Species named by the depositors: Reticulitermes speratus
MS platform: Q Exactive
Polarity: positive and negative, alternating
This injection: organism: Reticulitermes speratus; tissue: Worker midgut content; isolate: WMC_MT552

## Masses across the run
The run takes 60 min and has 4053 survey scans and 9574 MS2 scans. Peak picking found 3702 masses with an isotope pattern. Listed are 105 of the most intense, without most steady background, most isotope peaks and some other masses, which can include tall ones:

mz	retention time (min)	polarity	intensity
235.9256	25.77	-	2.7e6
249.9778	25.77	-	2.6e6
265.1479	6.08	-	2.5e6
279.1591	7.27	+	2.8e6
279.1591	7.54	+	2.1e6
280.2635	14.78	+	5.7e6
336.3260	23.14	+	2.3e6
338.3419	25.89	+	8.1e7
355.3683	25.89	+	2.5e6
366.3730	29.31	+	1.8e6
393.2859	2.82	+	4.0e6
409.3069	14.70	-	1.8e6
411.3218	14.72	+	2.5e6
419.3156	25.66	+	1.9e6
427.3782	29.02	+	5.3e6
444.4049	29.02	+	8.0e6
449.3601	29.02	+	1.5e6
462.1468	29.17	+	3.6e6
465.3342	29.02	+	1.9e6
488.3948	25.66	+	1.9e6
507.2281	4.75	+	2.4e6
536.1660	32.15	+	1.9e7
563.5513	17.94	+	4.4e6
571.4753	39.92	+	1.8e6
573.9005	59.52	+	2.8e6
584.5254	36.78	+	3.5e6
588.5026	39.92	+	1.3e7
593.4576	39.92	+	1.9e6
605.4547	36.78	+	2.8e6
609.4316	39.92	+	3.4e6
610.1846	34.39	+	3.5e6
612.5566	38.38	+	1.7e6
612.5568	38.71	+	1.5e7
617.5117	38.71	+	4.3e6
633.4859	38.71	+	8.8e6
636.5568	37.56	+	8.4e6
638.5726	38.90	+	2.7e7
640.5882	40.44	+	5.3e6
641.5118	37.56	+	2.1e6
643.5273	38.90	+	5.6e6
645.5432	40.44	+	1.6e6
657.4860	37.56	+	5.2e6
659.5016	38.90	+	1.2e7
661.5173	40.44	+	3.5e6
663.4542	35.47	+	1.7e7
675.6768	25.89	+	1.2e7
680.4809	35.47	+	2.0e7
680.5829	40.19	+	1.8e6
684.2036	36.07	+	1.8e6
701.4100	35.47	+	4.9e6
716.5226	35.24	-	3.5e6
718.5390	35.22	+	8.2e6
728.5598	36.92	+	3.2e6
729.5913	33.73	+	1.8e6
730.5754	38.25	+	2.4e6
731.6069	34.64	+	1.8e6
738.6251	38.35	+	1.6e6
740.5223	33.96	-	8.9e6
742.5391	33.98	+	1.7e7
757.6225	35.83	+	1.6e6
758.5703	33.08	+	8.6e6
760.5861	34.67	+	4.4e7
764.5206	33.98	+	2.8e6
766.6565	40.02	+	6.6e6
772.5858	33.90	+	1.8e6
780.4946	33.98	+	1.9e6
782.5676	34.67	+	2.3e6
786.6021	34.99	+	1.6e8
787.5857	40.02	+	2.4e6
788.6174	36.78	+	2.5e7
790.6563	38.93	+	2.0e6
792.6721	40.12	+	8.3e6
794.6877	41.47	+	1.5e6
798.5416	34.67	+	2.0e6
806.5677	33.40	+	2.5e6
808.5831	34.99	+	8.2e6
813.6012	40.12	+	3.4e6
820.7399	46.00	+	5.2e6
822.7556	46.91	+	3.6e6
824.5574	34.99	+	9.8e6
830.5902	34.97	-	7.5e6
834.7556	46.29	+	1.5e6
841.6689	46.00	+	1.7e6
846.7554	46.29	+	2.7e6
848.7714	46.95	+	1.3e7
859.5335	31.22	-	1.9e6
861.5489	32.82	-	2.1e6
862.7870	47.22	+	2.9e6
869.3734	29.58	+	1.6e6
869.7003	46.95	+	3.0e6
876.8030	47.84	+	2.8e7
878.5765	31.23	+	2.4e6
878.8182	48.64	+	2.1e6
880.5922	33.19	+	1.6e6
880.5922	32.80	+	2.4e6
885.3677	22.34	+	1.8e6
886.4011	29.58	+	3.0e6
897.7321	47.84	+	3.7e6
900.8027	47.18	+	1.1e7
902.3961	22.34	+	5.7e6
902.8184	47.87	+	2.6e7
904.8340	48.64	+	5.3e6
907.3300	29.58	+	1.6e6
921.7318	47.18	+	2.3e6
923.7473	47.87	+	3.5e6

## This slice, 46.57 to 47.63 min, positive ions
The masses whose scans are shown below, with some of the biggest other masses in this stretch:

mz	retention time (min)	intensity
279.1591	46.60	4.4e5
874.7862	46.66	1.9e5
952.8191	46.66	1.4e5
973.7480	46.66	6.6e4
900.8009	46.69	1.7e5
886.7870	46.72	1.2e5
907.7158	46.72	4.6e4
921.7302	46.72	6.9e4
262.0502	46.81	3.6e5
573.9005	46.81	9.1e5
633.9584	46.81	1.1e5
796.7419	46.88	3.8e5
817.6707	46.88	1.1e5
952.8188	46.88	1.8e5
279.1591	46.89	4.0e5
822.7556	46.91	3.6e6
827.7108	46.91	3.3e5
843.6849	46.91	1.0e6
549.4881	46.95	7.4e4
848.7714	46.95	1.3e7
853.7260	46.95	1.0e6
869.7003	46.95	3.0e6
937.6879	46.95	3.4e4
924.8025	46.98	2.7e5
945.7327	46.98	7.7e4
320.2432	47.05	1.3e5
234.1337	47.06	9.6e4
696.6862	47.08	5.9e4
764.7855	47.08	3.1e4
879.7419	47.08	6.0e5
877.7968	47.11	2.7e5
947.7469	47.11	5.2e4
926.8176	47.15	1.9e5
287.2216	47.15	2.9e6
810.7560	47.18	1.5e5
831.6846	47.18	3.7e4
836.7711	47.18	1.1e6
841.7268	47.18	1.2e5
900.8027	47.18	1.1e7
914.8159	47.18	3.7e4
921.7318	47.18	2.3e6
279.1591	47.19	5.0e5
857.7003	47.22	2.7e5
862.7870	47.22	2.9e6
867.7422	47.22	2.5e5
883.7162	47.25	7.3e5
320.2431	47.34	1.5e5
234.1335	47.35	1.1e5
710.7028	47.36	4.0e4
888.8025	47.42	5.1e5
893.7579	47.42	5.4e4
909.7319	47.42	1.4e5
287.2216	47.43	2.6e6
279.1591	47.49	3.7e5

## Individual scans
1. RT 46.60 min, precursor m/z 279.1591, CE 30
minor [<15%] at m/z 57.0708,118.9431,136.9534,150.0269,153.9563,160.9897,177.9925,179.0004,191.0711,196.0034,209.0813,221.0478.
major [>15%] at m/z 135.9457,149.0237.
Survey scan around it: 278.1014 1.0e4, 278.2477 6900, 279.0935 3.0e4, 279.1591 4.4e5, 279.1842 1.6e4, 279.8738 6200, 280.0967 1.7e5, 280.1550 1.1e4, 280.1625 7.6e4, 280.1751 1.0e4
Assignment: Likely formula C16H22O4 ([M+H]+, ion C16H23O4+). Class: Benzene and substituted derivatives.
Peak assignments:
209.0813 = C11H13O4+ loss of C5H10
191.0711 = C11H11O3+ loss of C5H12O
149.0237 = C8H5O3+ loss of C8H18O
57.0708 = C4H9+

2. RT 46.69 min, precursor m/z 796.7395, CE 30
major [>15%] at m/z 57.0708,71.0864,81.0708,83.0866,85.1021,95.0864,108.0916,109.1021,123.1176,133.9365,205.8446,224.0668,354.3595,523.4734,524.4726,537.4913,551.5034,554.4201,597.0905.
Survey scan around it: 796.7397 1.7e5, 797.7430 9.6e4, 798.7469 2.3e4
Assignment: Lipid: TG 46:0 (C49H94O6, [M+NH4]+).
Peak assignments:
523.4734 = C33H63O4+
123.1176 = C9H15+
109.1021 = C8H13+
95.0864 = C7H11+
85.1021 = C6H13+
83.0866 = C6H11+
81.0708 = C6H9+
71.0864 = C5H11+
57.0708 = C4H9+

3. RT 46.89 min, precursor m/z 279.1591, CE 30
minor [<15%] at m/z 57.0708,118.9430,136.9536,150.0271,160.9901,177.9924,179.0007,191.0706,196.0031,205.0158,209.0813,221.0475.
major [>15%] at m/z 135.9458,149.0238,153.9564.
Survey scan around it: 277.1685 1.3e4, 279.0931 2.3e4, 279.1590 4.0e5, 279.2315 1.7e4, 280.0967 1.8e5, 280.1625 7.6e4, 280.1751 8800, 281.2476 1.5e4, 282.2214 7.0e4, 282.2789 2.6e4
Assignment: Likely formula C16H22O4 ([M+H]+, ion C16H23O4+). Class: Benzene and substituted derivatives.
Peak assignments:
209.0813 = C11H13O4+ loss of C5H10
191.0706 = C11H11O3+ loss of C5H12O
149.0238 = C8H5O3+ loss of C8H18O
57.0708 = C4H9+

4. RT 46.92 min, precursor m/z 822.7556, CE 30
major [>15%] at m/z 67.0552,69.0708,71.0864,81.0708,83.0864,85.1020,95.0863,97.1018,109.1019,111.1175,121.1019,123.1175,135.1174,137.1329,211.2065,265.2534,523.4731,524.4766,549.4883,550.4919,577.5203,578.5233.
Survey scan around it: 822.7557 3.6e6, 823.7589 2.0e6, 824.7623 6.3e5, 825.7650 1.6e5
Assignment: triacylglycerol; TG 48:1; C51H96O6; [M+NH4]+.
Peak assignments:
577.5203 = C37H69O4+
549.4883 = C35H65O4+
523.4731 = C33H63O4+
265.2534 = C18H33O+
211.2065 = C14H27O+
137.1329 = C10H17+
135.1174 = C10H15+
123.1175 = C9H15+
121.1019 = C9H13+
111.1175 = C8H15+
109.1019 = C8H13+
97.1018 = C7H13+
95.0863 = C7H11+
85.1020 = C6H13+
83.0864 = C6H11+
81.0708 = C6H9+
71.0864 = C5H11+
69.0708 = C5H9+
67.0552 = C5H7+

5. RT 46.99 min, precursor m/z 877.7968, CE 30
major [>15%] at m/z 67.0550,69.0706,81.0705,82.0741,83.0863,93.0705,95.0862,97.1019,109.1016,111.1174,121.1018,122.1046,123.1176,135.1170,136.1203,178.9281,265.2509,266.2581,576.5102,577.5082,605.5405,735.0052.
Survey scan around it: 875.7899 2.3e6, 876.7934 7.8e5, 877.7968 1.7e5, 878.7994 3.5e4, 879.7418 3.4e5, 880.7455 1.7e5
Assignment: The ion is C54H105N2O6+. This ion alone may not settle the call.
Peak assignments:
605.5405 = C38H71NO4+•
577.5082 = C36H67NO4+•
135.1170 = C10H15+
123.1176 = C9H15+
121.1018 = C9H13+
111.1174 = C8H15+
109.1016 = C8H13+
97.1019 = C7H13+
95.0862 = C7H11+
93.0705 = C7H9+
83.0863 = C6H11+
81.0705 = C6H9+
69.0706 = C5H9+
67.0550 = C5H7+

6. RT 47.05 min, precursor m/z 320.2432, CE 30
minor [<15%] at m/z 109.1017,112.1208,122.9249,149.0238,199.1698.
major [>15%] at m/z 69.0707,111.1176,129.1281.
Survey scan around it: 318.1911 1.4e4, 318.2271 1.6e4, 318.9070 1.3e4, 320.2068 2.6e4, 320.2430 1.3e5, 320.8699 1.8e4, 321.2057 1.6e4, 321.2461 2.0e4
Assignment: Likely formula C16H30O5 ([M+NH4]+, ion C16H34NO5+).
Peak assignments:
199.1698 = C12H23O2+ loss of C4H11NO3
129.1281 = C8H17O+ loss of C8H17NO4
111.1176 = C8H15+
69.0707 = C5H9+

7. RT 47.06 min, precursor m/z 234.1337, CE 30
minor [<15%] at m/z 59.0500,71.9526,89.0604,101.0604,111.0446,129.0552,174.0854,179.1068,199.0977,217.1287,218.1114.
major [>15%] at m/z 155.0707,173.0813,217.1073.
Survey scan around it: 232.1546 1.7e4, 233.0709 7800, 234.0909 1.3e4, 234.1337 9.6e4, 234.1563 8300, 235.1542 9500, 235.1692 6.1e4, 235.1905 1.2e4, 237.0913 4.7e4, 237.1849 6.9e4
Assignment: The ion is C10H20NO5+.
Peak assignments:
217.1073 = C10H17O5+ loss of NH3
199.0977 = C10H15O4+ loss of H2O + NH3
173.0813 = C8H13O4+ loss of C2H7NO
155.0707 = C8H11O3+
129.0552 = C6H9O3+ loss of C4H11NO2
111.0446 = C6H7O2+
101.0604 = C5H9O2+ loss of C5H11NO3
89.0604 = C4H9O2+ loss of C6H11NO3

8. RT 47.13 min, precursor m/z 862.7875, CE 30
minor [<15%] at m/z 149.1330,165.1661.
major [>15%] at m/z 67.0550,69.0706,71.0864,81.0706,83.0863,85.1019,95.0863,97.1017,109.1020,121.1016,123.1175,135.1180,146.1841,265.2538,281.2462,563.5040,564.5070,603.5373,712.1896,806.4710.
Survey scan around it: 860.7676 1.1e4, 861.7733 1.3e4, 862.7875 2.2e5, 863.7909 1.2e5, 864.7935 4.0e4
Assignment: triacylglycerol; TG 51:2; C54H100O6; [M+NH4]+.
Peak assignments:
603.5373 = C39H71O4+
563.5040 = C36H67O4+
265.2538 = C18H33O+
149.1330 = C11H17+
135.1180 = C10H15+
123.1175 = C9H15+
121.1016 = C9H13+
109.1020 = C8H13+
97.1017 = C7H13+
95.0863 = C7H11+
85.1019 = C6H13+
83.0863 = C6H11+
81.0706 = C6H9+
71.0864 = C5H11+
69.0706 = C5H9+
67.0550 = C5H7+

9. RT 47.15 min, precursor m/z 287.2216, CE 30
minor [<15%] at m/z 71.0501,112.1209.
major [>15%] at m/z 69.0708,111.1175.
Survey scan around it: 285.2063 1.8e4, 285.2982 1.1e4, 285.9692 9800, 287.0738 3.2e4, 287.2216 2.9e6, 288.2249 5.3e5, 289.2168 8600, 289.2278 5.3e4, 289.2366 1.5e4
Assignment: C16H30O4, seen as [M+H]+. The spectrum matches 2,2,4-Trimethyl-1,3-pentadienol diisobutyrate, O=C(OCC(C)(C)C(OC(=O)C(C)C)C(C)C)C(C)C (MSI level 2). Class: Organic acids and derivatives / Carboxylic acids and derivatives.
Peak assignments:
111.1175 = C8H15+ loss of C8H16O4
71.0501 = C4H7O+ (*C(=O)C(C)C)
69.0708 = C5H9+

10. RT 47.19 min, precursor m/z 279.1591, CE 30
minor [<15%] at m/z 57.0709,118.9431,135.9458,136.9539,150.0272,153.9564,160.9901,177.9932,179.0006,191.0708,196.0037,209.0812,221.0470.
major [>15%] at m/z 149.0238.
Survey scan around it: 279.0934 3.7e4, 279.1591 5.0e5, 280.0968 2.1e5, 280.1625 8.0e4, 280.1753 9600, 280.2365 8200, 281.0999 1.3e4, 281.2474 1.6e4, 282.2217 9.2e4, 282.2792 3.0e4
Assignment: Likely formula C16H22O4 ([M+H]+, ion C16H23O4+). Class: Benzene and substituted derivatives.
Peak assignments:
209.0812 = C11H13O4+ loss of C5H10
191.0708 = C11H11O3+ loss of C5H12O
149.0238 = C8H5O3+ loss of C8H18O
57.0709 = C4H9+

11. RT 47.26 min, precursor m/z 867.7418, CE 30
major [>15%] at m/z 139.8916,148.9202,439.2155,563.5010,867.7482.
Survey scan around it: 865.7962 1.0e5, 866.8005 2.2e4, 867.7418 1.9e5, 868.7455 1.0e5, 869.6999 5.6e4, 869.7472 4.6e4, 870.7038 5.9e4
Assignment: Appears at about the same time as scan 8, and the two masses fit one molecule, C54H100O6, as [M+NH4]+ there and [M+Na]+ here. The ion is then C54H100NaO6+.

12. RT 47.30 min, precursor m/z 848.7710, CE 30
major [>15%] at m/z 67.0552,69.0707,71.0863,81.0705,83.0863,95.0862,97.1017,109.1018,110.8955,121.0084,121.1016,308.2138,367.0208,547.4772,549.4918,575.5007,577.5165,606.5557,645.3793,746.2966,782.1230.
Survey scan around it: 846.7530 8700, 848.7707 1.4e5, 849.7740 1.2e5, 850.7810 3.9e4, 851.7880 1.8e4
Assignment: Likely formula C53H98O6 ([M+NH4]+, ion C53H102NO6+). Class: Glycerolipids.
Peak assignments:
308.2138 = C22H28O+•
121.1016 = C9H13+
109.1018 = C8H13+
97.1017 = C7H13+
95.0862 = C7H11+
83.0863 = C6H11+
81.0705 = C6H9+
71.0863 = C5H11+
69.0707 = C5H9+
67.0552 = C5H7+

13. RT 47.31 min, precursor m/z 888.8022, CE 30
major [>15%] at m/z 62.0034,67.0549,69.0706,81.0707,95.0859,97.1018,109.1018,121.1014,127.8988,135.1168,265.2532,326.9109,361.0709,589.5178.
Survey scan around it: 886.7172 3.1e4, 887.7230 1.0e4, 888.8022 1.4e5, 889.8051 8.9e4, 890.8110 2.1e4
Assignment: The ion is C56H106NO6+. Class: Glycerolipids.
Peak assignments:
265.2532 = C18H33O+
135.1168 = C10H15+
121.1014 = C9H13+
109.1018 = C8H13+
97.1018 = C7H13+
95.0859 = C7H11+
81.0707 = C6H9+
69.0706 = C5H9+
67.0549 = C5H7+

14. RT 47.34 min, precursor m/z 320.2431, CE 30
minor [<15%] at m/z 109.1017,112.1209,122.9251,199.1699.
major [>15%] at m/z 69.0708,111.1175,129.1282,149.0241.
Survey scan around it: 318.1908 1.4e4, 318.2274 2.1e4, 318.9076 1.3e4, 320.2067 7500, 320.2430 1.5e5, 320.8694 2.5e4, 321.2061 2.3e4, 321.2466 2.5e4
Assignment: Likely formula C16H30O5 ([M+NH4]+, ion C16H34NO5+).
Peak assignments:
199.1699 = C12H23O2+ loss of C4H11NO3
129.1282 = C8H17O+ loss of C8H17NO4
111.1175 = C8H15+
109.1017 = C8H13+
69.0708 = C5H9+

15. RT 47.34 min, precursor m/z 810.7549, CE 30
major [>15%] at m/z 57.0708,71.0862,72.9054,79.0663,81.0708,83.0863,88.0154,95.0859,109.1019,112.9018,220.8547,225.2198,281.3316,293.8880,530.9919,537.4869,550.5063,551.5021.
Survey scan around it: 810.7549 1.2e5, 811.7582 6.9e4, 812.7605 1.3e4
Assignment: Level 3: TG 47:0 | C50H96O6 | [M+NH4]+.
Peak assignments:
109.1019 = C8H13+
95.0859 = C7H11+
83.0863 = C6H11+
81.0708 = C6H9+
71.0862 = C5H11+
57.0708 = C4H9+

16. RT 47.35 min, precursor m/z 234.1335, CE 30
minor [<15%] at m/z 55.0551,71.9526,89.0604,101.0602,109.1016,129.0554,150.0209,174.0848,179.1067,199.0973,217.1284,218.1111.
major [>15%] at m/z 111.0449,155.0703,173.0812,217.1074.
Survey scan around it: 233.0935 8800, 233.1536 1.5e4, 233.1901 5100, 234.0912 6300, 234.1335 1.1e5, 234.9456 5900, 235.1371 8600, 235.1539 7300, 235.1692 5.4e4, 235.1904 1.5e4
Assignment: The ion is C10H20NO5+.
Peak assignments:
217.1074 = C10H17O5+ loss of NH3
199.0973 = C10H15O4+ loss of H2O + NH3
173.0812 = C8H13O4+ loss of C2H7NO
155.0703 = C8H11O3+
129.0554 = C6H9O3+ loss of C4H11NO2
111.0449 = C6H7O2+
101.0602 = C5H9O2+ loss of C5H11NO3
89.0604 = C4H9O2+ loss of C6H11NO3

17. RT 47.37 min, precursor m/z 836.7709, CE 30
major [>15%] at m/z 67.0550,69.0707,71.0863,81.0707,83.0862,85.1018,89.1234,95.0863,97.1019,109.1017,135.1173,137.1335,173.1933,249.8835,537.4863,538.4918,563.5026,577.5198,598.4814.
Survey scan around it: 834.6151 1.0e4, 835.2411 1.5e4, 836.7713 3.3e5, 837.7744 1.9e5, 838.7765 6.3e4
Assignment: Level 3: TG 49:1 | C52H98O6 | [M+NH4]+.
Peak assignments:
577.5198 = C37H69O4+
137.1335 = C10H17+
135.1173 = C10H15+
109.1017 = C8H13+
97.1019 = C7H13+
95.0863 = C7H11+
85.1018 = C6H13+
83.0862 = C6H11+
81.0707 = C6H9+
71.0863 = C5H11+
69.0707 = C5H9+
67.0550 = C5H7+

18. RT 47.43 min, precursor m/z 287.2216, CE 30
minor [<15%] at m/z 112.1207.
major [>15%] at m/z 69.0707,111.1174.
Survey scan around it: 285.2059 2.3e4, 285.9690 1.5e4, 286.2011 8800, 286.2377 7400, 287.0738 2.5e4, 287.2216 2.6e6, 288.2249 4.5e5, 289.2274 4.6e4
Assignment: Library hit: 2,2,4-Trimethyl-1,3-pentadienol diisobutyrate; C16H30O4; [M+H]+; CC(C)C(=O)OCC(C)(C)C(OC(=O)C(C)C)C(C)C. (Carboxylic acids and derivatives).
Peak assignments:
111.1174 = C8H15+ loss of C8H16O4
69.0707 = C5H9+

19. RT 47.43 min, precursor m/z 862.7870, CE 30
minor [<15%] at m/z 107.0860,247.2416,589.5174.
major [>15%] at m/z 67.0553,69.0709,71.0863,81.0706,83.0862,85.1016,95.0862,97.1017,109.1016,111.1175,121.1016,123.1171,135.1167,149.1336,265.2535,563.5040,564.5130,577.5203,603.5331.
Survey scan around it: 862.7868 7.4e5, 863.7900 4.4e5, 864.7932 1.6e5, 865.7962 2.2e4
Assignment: [M+NH4]+ of TG 51:2, C54H100O6 (rule-based lipid annotation). Sum composition; the individual chains are not resolved.
Peak assignments:
577.5203 = C37H69O4+
563.5040 = C36H67O4+
265.2535 = C18H33O+
149.1336 = C11H17+
135.1167 = C10H15+
123.1171 = C9H15+
121.1016 = C9H13+
111.1175 = C8H15+
109.1016 = C8H13+
107.0860 = C8H11+
97.1017 = C7H13+
95.0862 = C7H11+
85.1016 = C6H13+
83.0862 = C6H11+
81.0706 = C6H9+
71.0863 = C5H11+
69.0709 = C5H9+
67.0553 = C5H7+

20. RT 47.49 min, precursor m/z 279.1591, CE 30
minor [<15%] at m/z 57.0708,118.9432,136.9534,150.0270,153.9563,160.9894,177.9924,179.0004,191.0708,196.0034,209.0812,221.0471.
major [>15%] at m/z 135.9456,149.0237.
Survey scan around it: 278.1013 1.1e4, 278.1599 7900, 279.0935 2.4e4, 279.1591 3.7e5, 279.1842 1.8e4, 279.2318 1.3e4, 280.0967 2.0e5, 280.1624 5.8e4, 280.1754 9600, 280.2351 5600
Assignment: Likely formula C16H22O4 ([M+H]+, ion C16H23O4+). Class: Benzene and substituted derivatives.
Peak assignments:
209.0812 = C11H13O4+ loss of C5H10
191.0708 = C11H11O3+ loss of C5H12O
149.0237 = C8H5O3+ loss of C8H18O
57.0708 = C4H9+

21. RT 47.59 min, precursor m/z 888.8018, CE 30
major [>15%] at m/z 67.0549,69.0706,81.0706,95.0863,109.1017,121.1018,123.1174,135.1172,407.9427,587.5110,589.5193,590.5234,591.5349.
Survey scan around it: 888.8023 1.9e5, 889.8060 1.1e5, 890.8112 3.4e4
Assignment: Likely formula C56H102O6 ([M+NH4]+, ion C56H106NO6+). Class: Glycerolipids.
Peak assignments:
591.5349 = C38H71O4+
589.5193 = C38H69O4+
135.1172 = C10H15+
123.1174 = C9H15+
121.1018 = C9H13+
109.1017 = C8H13+
95.0863 = C7H11+
81.0706 = C6H9+
69.0706 = C5H9+
67.0549 = C5H7+

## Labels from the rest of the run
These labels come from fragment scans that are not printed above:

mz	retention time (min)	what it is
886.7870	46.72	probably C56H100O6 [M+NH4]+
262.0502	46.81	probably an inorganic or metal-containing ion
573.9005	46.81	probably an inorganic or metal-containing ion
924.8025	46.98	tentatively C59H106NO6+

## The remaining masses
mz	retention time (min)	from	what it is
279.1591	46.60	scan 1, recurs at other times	probably C16H22O4 [M+H]+ (perhaps background, or a peak's tail)
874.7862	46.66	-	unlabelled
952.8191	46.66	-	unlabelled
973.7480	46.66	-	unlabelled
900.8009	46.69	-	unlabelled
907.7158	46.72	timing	probably [M+K]+ of the molecule that gives 886.7870 (C56H100O6)
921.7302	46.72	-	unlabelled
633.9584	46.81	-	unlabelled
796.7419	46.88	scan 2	TG 46:0, C49H94O6 [M+NH4]+
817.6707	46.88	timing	probably [M+K]+ of the molecule that gives 796.7419 (TG 46:0)
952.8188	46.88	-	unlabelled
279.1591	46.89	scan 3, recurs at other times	probably C16H22O4 [M+H]+ (perhaps background, or a peak's tail)
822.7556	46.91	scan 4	TG 48:1, C51H96O6 [M+NH4]+
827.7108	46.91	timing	probably [M+Na]+ of the molecule that gives 822.7556 (TG 48:1)
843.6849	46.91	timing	probably [M+K]+ of the molecule that gives 822.7556 (TG 48:1)
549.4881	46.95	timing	probably an in-source fragment of the molecule that gives 822.7556 (TG 48:1)
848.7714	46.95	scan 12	probably C53H98O6 [M+NH4]+
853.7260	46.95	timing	probably [M+Na]+ of the molecule that gives 848.7714 (C53H98O6)
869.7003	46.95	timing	probably [M+K]+ of the molecule that gives 848.7714 (C53H98O6)
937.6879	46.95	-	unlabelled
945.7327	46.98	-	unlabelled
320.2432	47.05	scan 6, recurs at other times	probably C16H30O5 [M+NH4]+ (perhaps background, or a peak's tail)
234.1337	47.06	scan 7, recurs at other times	C10H20NO5+ (perhaps background, or a peak's tail)
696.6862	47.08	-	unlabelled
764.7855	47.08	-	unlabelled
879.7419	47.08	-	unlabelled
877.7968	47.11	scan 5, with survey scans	probably an isotope peak of 874.7869, and not the ion that its scan alone suggests
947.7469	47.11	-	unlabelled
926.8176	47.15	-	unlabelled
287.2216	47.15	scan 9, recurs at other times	putatively 2,2,4-Trimethyl-1,3-pentadienol diisobutyrate, C16H30O4 [M+H]+, usually a lab contaminant (perhaps background, or a peak's tail)
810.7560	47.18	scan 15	TG 47:0, C50H96O6 [M+NH4]+
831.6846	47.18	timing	probably [M+K]+ of the molecule that gives 810.7560 (TG 47:0)
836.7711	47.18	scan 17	TG 49:1, C52H98O6 [M+NH4]+
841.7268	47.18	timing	probably [M+Na]+ of the molecule that gives 836.7711 (TG 49:1)
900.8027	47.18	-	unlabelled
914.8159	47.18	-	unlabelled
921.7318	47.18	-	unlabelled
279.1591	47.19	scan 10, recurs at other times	probably C16H22O4 [M+H]+ (perhaps background, or a peak's tail)
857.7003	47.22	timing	probably [M+K]+ of the molecule that gives 836.7711 (TG 49:1)
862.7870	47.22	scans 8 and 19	TG 51:2, C54H100O6 [M+NH4]+
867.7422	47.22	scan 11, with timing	probably [M+Na]+ of the molecule that gives 862.7870 (TG 51:2)
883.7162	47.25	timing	probably [M+K]+ of the molecule that gives 862.7870 (TG 51:2)
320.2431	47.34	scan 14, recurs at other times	probably C16H30O5 [M+NH4]+ (perhaps background, or a peak's tail)
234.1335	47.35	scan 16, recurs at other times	C10H20NO5+ (perhaps background, or a peak's tail)
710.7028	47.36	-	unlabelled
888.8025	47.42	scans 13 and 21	probably C56H102O6 [M+NH4]+
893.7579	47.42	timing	probably [M+Na]+ of the molecule that gives 888.8025 (C56H102O6)
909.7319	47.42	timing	probably [M+K]+ of the molecule that gives 888.8025 (C56H102O6)
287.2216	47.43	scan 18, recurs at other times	putatively 2,2,4-Trimethyl-1,3-pentadienol diisobutyrate, C16H30O4 [M+H]+, usually a lab contaminant (perhaps background, or a peak's tail)
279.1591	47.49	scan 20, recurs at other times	probably C16H22O4 [M+H]+ (perhaps background, or a peak's tail)

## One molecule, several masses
- At 46.72 min, 2 masses probably come from one molecule, C56H100O6: 886.7870 [M+NH4]+ and 907.7158 [M+K]+.
- At 46.88 min, 2 masses probably come from one molecule, TG 46:0 (C49H94O6): 796.7419 [M+NH4]+ and 817.6707 [M+K]+.
- At 46.91 min, 4 masses probably come from one molecule, TG 48:1 (C51H96O6): 822.7556 [M+NH4]+, 827.7108 [M+Na]+, 843.6849 [M+K]+ and 549.4881 fragment.
- At 46.95 min, 3 masses probably come from one molecule, C53H98O6: 848.7714 [M+NH4]+, 853.7260 [M+Na]+ and 869.7003 [M+K]+.
- At 47.18 min, 3 masses probably come from one molecule, TG 49:1 (C52H98O6): 836.7711 [M+NH4]+, 841.7268 [M+Na]+ and 857.7003 [M+K]+.
- At 47.18 min, 2 masses probably come from one molecule, TG 47:0 (C50H96O6): 810.7560 [M+NH4]+ and 831.6846 [M+K]+.
- At 47.22 min, 3 masses probably come from one molecule, TG 51:2 (C54H100O6): 862.7870 [M+NH4]+, 867.7422 [M+Na]+ and 883.7162 [M+K]+.
- At 47.42 min, 3 masses probably come from one molecule, C56H102O6: 888.8025 [M+NH4]+, 893.7579 [M+Na]+ and 909.7319 [M+K]+.